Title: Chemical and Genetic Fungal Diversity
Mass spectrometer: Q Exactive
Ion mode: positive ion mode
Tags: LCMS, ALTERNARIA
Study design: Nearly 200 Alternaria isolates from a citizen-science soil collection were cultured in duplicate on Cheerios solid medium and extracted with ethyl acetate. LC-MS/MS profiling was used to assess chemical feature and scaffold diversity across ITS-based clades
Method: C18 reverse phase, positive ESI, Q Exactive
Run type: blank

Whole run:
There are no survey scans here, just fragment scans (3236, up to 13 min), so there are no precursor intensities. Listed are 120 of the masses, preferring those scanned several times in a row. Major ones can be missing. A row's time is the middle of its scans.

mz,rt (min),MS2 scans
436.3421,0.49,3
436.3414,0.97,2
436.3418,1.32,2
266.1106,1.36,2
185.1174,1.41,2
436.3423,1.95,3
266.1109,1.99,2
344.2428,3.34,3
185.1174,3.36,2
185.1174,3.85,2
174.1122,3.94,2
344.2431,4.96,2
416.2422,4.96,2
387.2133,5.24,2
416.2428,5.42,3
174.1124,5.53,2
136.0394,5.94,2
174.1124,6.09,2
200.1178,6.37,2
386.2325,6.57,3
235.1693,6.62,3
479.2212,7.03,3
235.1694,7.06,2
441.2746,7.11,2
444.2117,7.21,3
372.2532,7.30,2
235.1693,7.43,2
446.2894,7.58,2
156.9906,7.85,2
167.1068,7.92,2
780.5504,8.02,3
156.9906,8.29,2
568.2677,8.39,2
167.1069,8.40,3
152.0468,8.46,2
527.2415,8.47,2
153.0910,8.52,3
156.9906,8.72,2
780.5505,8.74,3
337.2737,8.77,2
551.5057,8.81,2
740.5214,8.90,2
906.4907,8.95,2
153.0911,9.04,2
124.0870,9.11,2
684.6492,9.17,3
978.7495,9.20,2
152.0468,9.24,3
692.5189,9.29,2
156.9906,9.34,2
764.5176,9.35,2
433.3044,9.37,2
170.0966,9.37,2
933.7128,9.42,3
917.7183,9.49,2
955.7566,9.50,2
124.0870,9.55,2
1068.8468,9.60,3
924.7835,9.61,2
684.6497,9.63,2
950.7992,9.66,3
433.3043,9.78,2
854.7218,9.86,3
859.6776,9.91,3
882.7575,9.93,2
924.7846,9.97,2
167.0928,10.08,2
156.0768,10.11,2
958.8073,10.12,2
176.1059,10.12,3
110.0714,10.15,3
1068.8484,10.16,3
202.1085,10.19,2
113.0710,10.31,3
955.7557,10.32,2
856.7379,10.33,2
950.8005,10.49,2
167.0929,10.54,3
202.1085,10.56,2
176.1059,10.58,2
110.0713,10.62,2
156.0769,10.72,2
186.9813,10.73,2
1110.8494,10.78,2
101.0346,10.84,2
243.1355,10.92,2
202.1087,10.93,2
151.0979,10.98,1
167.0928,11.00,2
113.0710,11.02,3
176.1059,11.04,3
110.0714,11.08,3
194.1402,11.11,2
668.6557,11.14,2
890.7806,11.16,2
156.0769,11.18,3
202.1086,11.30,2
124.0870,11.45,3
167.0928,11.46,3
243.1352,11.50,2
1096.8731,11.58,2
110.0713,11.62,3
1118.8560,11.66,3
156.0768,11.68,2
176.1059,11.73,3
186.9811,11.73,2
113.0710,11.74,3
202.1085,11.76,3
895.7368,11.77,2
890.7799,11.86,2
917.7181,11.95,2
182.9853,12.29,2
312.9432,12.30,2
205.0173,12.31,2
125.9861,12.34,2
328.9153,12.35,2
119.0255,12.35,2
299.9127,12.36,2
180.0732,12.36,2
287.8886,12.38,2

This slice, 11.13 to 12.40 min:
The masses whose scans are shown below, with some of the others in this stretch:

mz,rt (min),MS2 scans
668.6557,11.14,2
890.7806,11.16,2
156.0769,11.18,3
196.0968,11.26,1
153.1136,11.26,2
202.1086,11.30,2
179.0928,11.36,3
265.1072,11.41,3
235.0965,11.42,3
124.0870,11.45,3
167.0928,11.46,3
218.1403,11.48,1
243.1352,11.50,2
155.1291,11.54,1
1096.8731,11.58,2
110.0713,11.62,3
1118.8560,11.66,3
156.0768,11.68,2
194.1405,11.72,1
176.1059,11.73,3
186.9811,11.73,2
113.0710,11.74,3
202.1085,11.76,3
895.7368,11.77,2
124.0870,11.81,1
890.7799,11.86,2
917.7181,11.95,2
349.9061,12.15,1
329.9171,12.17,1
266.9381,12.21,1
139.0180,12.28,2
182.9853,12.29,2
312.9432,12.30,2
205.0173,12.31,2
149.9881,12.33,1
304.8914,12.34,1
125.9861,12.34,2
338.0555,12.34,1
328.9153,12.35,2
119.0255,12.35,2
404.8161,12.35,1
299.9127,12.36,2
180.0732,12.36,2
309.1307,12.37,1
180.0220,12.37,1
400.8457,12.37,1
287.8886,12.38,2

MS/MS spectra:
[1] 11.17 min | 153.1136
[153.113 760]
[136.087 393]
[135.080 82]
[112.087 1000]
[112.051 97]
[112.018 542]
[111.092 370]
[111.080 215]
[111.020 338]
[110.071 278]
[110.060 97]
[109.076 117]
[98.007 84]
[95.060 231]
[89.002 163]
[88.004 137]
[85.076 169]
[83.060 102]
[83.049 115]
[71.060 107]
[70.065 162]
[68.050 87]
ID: Ion formula C7H13N4+; adduct and structure open.
Annotated peaks:
- m/z 153.113 precursor
- m/z 136.087 C7H10N3+
- m/z 112.087 C5H10N3+
- m/z 111.092 C6H11N2+
- m/z 110.071 C5H8N3+
- m/z 109.076 C6H9N2+
- m/z 95.060 C5H7N2+
- m/z 85.076 C4H9N2+
- m/z 83.060 C4H7N2+
- m/z 71.060 C3H7N2+
- m/z 70.065 C4H8N+
- m/z 68.050 C4H6N+

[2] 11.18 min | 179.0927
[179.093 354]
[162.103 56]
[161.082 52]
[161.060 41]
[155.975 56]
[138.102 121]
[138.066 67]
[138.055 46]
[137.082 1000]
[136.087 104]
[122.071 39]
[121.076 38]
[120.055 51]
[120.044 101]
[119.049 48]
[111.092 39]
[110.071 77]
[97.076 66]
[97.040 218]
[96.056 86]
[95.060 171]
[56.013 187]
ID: Ion formula C8H11N4O+; adduct and structure open.
Annotated peaks:
- m/z 179.093 precursor
- m/z 161.082 C8H9N4+
- m/z 138.066 C6H8N3O+
- m/z 137.082 C6H9N4+
- m/z 136.087 C7H10N3+
- m/z 120.055 C6H6N3+
- m/z 120.044 C7H6NO+
- m/z 110.071 C5H8N3+
- m/z 97.076 C5H9N2+
- m/z 97.040 C4H5N2O+
- m/z 96.056 C4H6N3+
- m/z 95.060 C5H7N2+
- m/z 56.013 C2H2NO+

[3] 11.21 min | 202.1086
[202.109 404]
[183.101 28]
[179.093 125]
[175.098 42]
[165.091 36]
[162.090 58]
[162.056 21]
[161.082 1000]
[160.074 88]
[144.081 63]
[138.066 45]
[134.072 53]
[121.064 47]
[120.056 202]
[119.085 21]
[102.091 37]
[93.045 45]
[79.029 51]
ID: Ion formula C10H12N5+; adduct and structure open.
Annotated peaks:
- m/z 202.109 precursor
- m/z 175.098 C9H11N4+
- m/z 161.082 C8H9N4+
- m/z 134.072 C7H8N3+
- m/z 120.056 C6H6N3+
- m/z 93.045 C5H5N2+
- m/z 79.029 C4H3N2+

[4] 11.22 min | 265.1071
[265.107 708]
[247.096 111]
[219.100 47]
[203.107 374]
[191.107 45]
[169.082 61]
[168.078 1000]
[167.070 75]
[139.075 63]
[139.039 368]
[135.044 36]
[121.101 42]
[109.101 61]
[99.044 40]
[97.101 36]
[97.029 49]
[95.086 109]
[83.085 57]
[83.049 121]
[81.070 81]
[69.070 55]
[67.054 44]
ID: Ion formula C14H17O5+; adduct and structure open.
Annotated peaks:
- m/z 265.107 precursor
- m/z 247.096 C14H15O4+
- m/z 203.107 C13H15O2+
- m/z 191.107 C12H15O2+
- m/z 168.078 C9H12O3+•
- m/z 167.070 C9H11O3+
- m/z 139.075 C8H11O2+
- m/z 139.039 C7H7O3+
- m/z 121.101 C9H13+
- m/z 109.101 C8H13+
- m/z 97.029 C5H5O2+
- m/z 95.086 C7H11+
- m/z 83.085 C6H11+
- m/z 83.049 C5H7O+
- m/z 81.070 C6H9+
- m/z 69.070 C5H9+
- m/z 67.054 C5H7+

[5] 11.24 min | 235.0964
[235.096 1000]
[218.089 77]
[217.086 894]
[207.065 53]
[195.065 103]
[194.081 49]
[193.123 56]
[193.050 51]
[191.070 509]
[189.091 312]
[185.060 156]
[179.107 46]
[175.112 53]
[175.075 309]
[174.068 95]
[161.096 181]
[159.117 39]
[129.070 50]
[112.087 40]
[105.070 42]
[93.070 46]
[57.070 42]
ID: Ion C13H15O4+, likely [M+H]+ of C13H14O4; structure open.
Annotated peaks:
- m/z 235.096 precursor
- m/z 217.086 C13H13O3+
- m/z 207.065 C11H11O4+
- m/z 195.065 C10H11O4+
- m/z 193.050 C10H9O4+
- m/z 191.070 C11H11O3+
- m/z 189.091 C12H13O2+
- m/z 185.060 C12H9O2+
- m/z 179.107 C11H15O2+
- m/z 175.075 C11H11O2+
- m/z 174.068 C11H10O2+•
- m/z 161.096 C11H13O+
- m/z 129.070 C10H9+
- m/z 105.070 C8H9+
- m/z 93.070 C7H9+
- m/z 57.070 C4H9+

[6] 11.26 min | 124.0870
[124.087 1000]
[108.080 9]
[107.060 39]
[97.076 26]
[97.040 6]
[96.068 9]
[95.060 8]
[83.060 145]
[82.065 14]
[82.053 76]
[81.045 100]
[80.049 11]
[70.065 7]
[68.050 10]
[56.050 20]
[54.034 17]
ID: Ion formula C6H10N3+; adduct and structure open.
Annotated peaks:
- m/z 124.087 precursor
- m/z 107.060 C6H7N2+
- m/z 97.076 C5H9N2+
- m/z 95.060 C5H7N2+
- m/z 83.060 C4H7N2+
- m/z 82.065 C5H8N+
- m/z 81.045 C4H5N2+
- m/z 80.049 C5H6N+
- m/z 70.065 C4H8N+
- m/z 68.050 C4H6N+
- m/z 56.050 C3H6N+
- m/z 54.034 C3H4N+

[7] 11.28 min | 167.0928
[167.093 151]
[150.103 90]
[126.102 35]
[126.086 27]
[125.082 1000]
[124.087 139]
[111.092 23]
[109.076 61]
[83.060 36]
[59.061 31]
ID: Ion C7H11N4O+, likely [M+H]+ of C7H10N4O; structure open.
Structure candidates for C7H10N4O [M+H]+, most likely first:
- 6% CC(=O)Nc1nc(C)nc(C)n1 (in silico)
- 5% CC(=O)Nc1nnc(C)c(C)n1 (in silico)
- 4% N-[6-(methylamino)pyrimidin-4-yl]acetamide, CNc1cc(NC(C)=O)ncn1
- 85% something else
Annotated peaks:
- m/z 167.093 precursor
- m/z 125.082 C5H9N4+
- m/z 124.087 C6H10N3+
- m/z 109.076 C6H9N2+

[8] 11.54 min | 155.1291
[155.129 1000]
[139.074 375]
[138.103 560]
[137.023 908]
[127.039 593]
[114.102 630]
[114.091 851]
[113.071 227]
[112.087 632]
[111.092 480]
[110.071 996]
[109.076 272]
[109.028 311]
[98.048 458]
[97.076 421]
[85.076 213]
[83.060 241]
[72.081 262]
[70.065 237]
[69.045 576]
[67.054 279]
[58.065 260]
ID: Ion formula C7H15N4+; adduct and structure open.
Annotated peaks:
- m/z 155.129 precursor
- m/z 138.103 C7H12N3+
- m/z 114.102 C5H12N3+
- m/z 112.087 C5H10N3+
- m/z 111.092 C6H11N2+
- m/z 110.071 C5H8N3+
- m/z 109.076 C6H9N2+
- m/z 97.076 C5H9N2+
- m/z 85.076 C4H9N2+
- m/z 83.060 C4H7N2+
- m/z 72.081 C4H10N+
- m/z 70.065 C4H8N+
- m/z 69.045 C3H5N2+
- m/z 67.054 C5H7+
- m/z 58.065 C3H8N+

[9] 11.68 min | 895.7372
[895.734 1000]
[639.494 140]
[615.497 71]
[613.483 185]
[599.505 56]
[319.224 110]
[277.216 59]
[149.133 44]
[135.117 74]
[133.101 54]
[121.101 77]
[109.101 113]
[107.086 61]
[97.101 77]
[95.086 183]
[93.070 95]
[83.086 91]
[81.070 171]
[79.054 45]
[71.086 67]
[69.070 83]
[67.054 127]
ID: Best ion formula, uncertain: C55H100NaO7+.
Annotated peaks:
- m/z 895.734 precursor
- m/z 639.494 C39H68NaO5+
- m/z 613.483 C39H65O5+
- m/z 599.505 C39H67O4+
- m/z 319.224 C18H32NaO3+
- m/z 277.216 C18H29O2+
- m/z 149.133 C11H17+
- m/z 135.117 C10H15+
- m/z 133.101 C10H13+
- m/z 121.101 C9H13+
- m/z 109.101 C8H13+
- m/z 107.086 C8H11+
- m/z 97.101 C7H13+
- m/z 95.086 C7H11+
- m/z 93.070 C7H9+
- m/z 83.086 C6H11+
- m/z 81.070 C6H9+
- m/z 79.054 C6H7+
- m/z 71.086 C5H11+
- m/z 69.070 C5H9+
- m/z 67.054 C5H7+

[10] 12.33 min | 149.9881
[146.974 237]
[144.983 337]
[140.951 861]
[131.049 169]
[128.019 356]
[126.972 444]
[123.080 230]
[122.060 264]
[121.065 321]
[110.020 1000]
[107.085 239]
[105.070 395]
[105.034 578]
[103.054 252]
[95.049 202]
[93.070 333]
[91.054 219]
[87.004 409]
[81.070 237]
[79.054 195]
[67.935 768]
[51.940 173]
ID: Reads as inorganic or metal-containing ion. This scan alone may not settle the call.

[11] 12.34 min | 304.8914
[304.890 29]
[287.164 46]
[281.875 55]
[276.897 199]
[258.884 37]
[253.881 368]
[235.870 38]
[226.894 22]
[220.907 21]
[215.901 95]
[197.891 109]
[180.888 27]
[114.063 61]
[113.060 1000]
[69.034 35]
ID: Reads as inorganic or metal-containing ion.

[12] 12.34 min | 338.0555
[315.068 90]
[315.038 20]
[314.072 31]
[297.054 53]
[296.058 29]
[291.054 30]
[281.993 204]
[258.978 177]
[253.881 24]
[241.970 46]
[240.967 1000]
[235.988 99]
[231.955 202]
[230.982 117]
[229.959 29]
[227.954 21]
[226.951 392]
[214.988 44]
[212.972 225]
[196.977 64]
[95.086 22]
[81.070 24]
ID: Reads as inorganic or metal-containing ion.

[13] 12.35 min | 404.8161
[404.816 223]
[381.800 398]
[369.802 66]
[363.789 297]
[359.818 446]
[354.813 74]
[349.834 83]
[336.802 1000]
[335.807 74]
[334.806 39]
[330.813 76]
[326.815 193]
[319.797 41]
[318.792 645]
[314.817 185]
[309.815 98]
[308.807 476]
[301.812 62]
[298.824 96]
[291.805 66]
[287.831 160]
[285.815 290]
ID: Reads as inorganic or metal-containing ion.

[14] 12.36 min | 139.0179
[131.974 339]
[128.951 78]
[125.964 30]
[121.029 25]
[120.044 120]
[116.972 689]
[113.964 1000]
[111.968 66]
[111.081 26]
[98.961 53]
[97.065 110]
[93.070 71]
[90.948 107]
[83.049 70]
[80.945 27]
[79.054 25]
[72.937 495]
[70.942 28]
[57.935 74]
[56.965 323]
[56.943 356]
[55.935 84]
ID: Reads as inorganic or metal-containing ion.

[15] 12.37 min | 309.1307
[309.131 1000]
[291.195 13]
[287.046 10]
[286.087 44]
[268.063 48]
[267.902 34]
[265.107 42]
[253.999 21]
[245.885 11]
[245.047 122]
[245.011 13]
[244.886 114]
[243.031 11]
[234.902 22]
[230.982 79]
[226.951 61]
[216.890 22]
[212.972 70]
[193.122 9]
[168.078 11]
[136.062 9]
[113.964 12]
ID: Best ion formula, uncertain: C14H22NaO6+. Another ion of the same compound would help confirm this.

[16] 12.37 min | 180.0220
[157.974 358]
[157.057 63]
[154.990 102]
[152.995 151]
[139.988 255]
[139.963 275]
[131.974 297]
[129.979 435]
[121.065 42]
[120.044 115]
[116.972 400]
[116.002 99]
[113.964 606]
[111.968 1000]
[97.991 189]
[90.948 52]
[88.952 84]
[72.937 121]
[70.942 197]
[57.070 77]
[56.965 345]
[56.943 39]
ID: Reads as inorganic or metal-containing ion.

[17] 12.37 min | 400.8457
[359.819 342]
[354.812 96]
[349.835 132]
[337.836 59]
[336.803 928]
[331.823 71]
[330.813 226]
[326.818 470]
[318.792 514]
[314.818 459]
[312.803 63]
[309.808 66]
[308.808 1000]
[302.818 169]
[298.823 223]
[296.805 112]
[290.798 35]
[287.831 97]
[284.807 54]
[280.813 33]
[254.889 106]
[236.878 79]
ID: Reads as inorganic or metal-containing ion.

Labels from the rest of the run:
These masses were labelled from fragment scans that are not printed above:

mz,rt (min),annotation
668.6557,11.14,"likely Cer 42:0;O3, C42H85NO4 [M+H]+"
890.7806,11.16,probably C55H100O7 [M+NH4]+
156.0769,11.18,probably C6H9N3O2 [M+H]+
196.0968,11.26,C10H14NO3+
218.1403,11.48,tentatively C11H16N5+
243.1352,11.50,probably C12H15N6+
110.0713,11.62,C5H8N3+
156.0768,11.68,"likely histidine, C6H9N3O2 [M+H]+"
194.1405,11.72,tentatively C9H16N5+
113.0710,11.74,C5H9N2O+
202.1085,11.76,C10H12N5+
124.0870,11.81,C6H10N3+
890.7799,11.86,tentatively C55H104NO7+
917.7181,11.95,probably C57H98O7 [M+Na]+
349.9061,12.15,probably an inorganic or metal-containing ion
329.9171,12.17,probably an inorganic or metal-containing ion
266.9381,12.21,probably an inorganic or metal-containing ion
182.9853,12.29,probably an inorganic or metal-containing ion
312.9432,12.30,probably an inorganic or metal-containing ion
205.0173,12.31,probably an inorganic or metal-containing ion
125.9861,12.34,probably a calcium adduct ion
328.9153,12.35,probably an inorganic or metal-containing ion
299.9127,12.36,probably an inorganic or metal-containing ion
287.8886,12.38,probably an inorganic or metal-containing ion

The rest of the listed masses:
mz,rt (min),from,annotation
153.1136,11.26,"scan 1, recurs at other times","C7H13N4+ (perhaps background, or a peak's tail)"
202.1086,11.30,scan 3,C10H12N5+
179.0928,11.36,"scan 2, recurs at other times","C8H11N4O+ (perhaps background, or a peak's tail)"
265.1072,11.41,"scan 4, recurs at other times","C14H17O5+ (perhaps background, or a peak's tail)"
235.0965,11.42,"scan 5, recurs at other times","probably C13H14O4 [M+H]+ (perhaps background, or a peak's tail)"
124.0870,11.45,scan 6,C6H10N3+
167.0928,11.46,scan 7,probably C7H10N4O [M+H]+
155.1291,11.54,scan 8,C7H15N4+
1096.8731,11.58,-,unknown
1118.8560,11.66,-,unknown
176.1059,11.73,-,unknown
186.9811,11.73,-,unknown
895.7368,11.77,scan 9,tentatively C55H100NaO7+
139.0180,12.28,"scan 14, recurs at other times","probably an inorganic or metal-containing ion (perhaps background, or a peak's tail)"
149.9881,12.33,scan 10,probably an inorganic or metal-containing ion
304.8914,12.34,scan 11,probably an inorganic or metal-containing ion
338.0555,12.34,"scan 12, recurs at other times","probably an inorganic or metal-containing ion (perhaps background, or a peak's tail)"
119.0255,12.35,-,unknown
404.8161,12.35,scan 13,probably an inorganic or metal-containing ion
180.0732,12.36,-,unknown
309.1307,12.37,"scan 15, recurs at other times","tentatively C14H22NaO6+ (perhaps background, or a peak's tail)"
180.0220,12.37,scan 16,probably an inorganic or metal-containing ion
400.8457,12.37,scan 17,probably an inorganic or metal-containing ion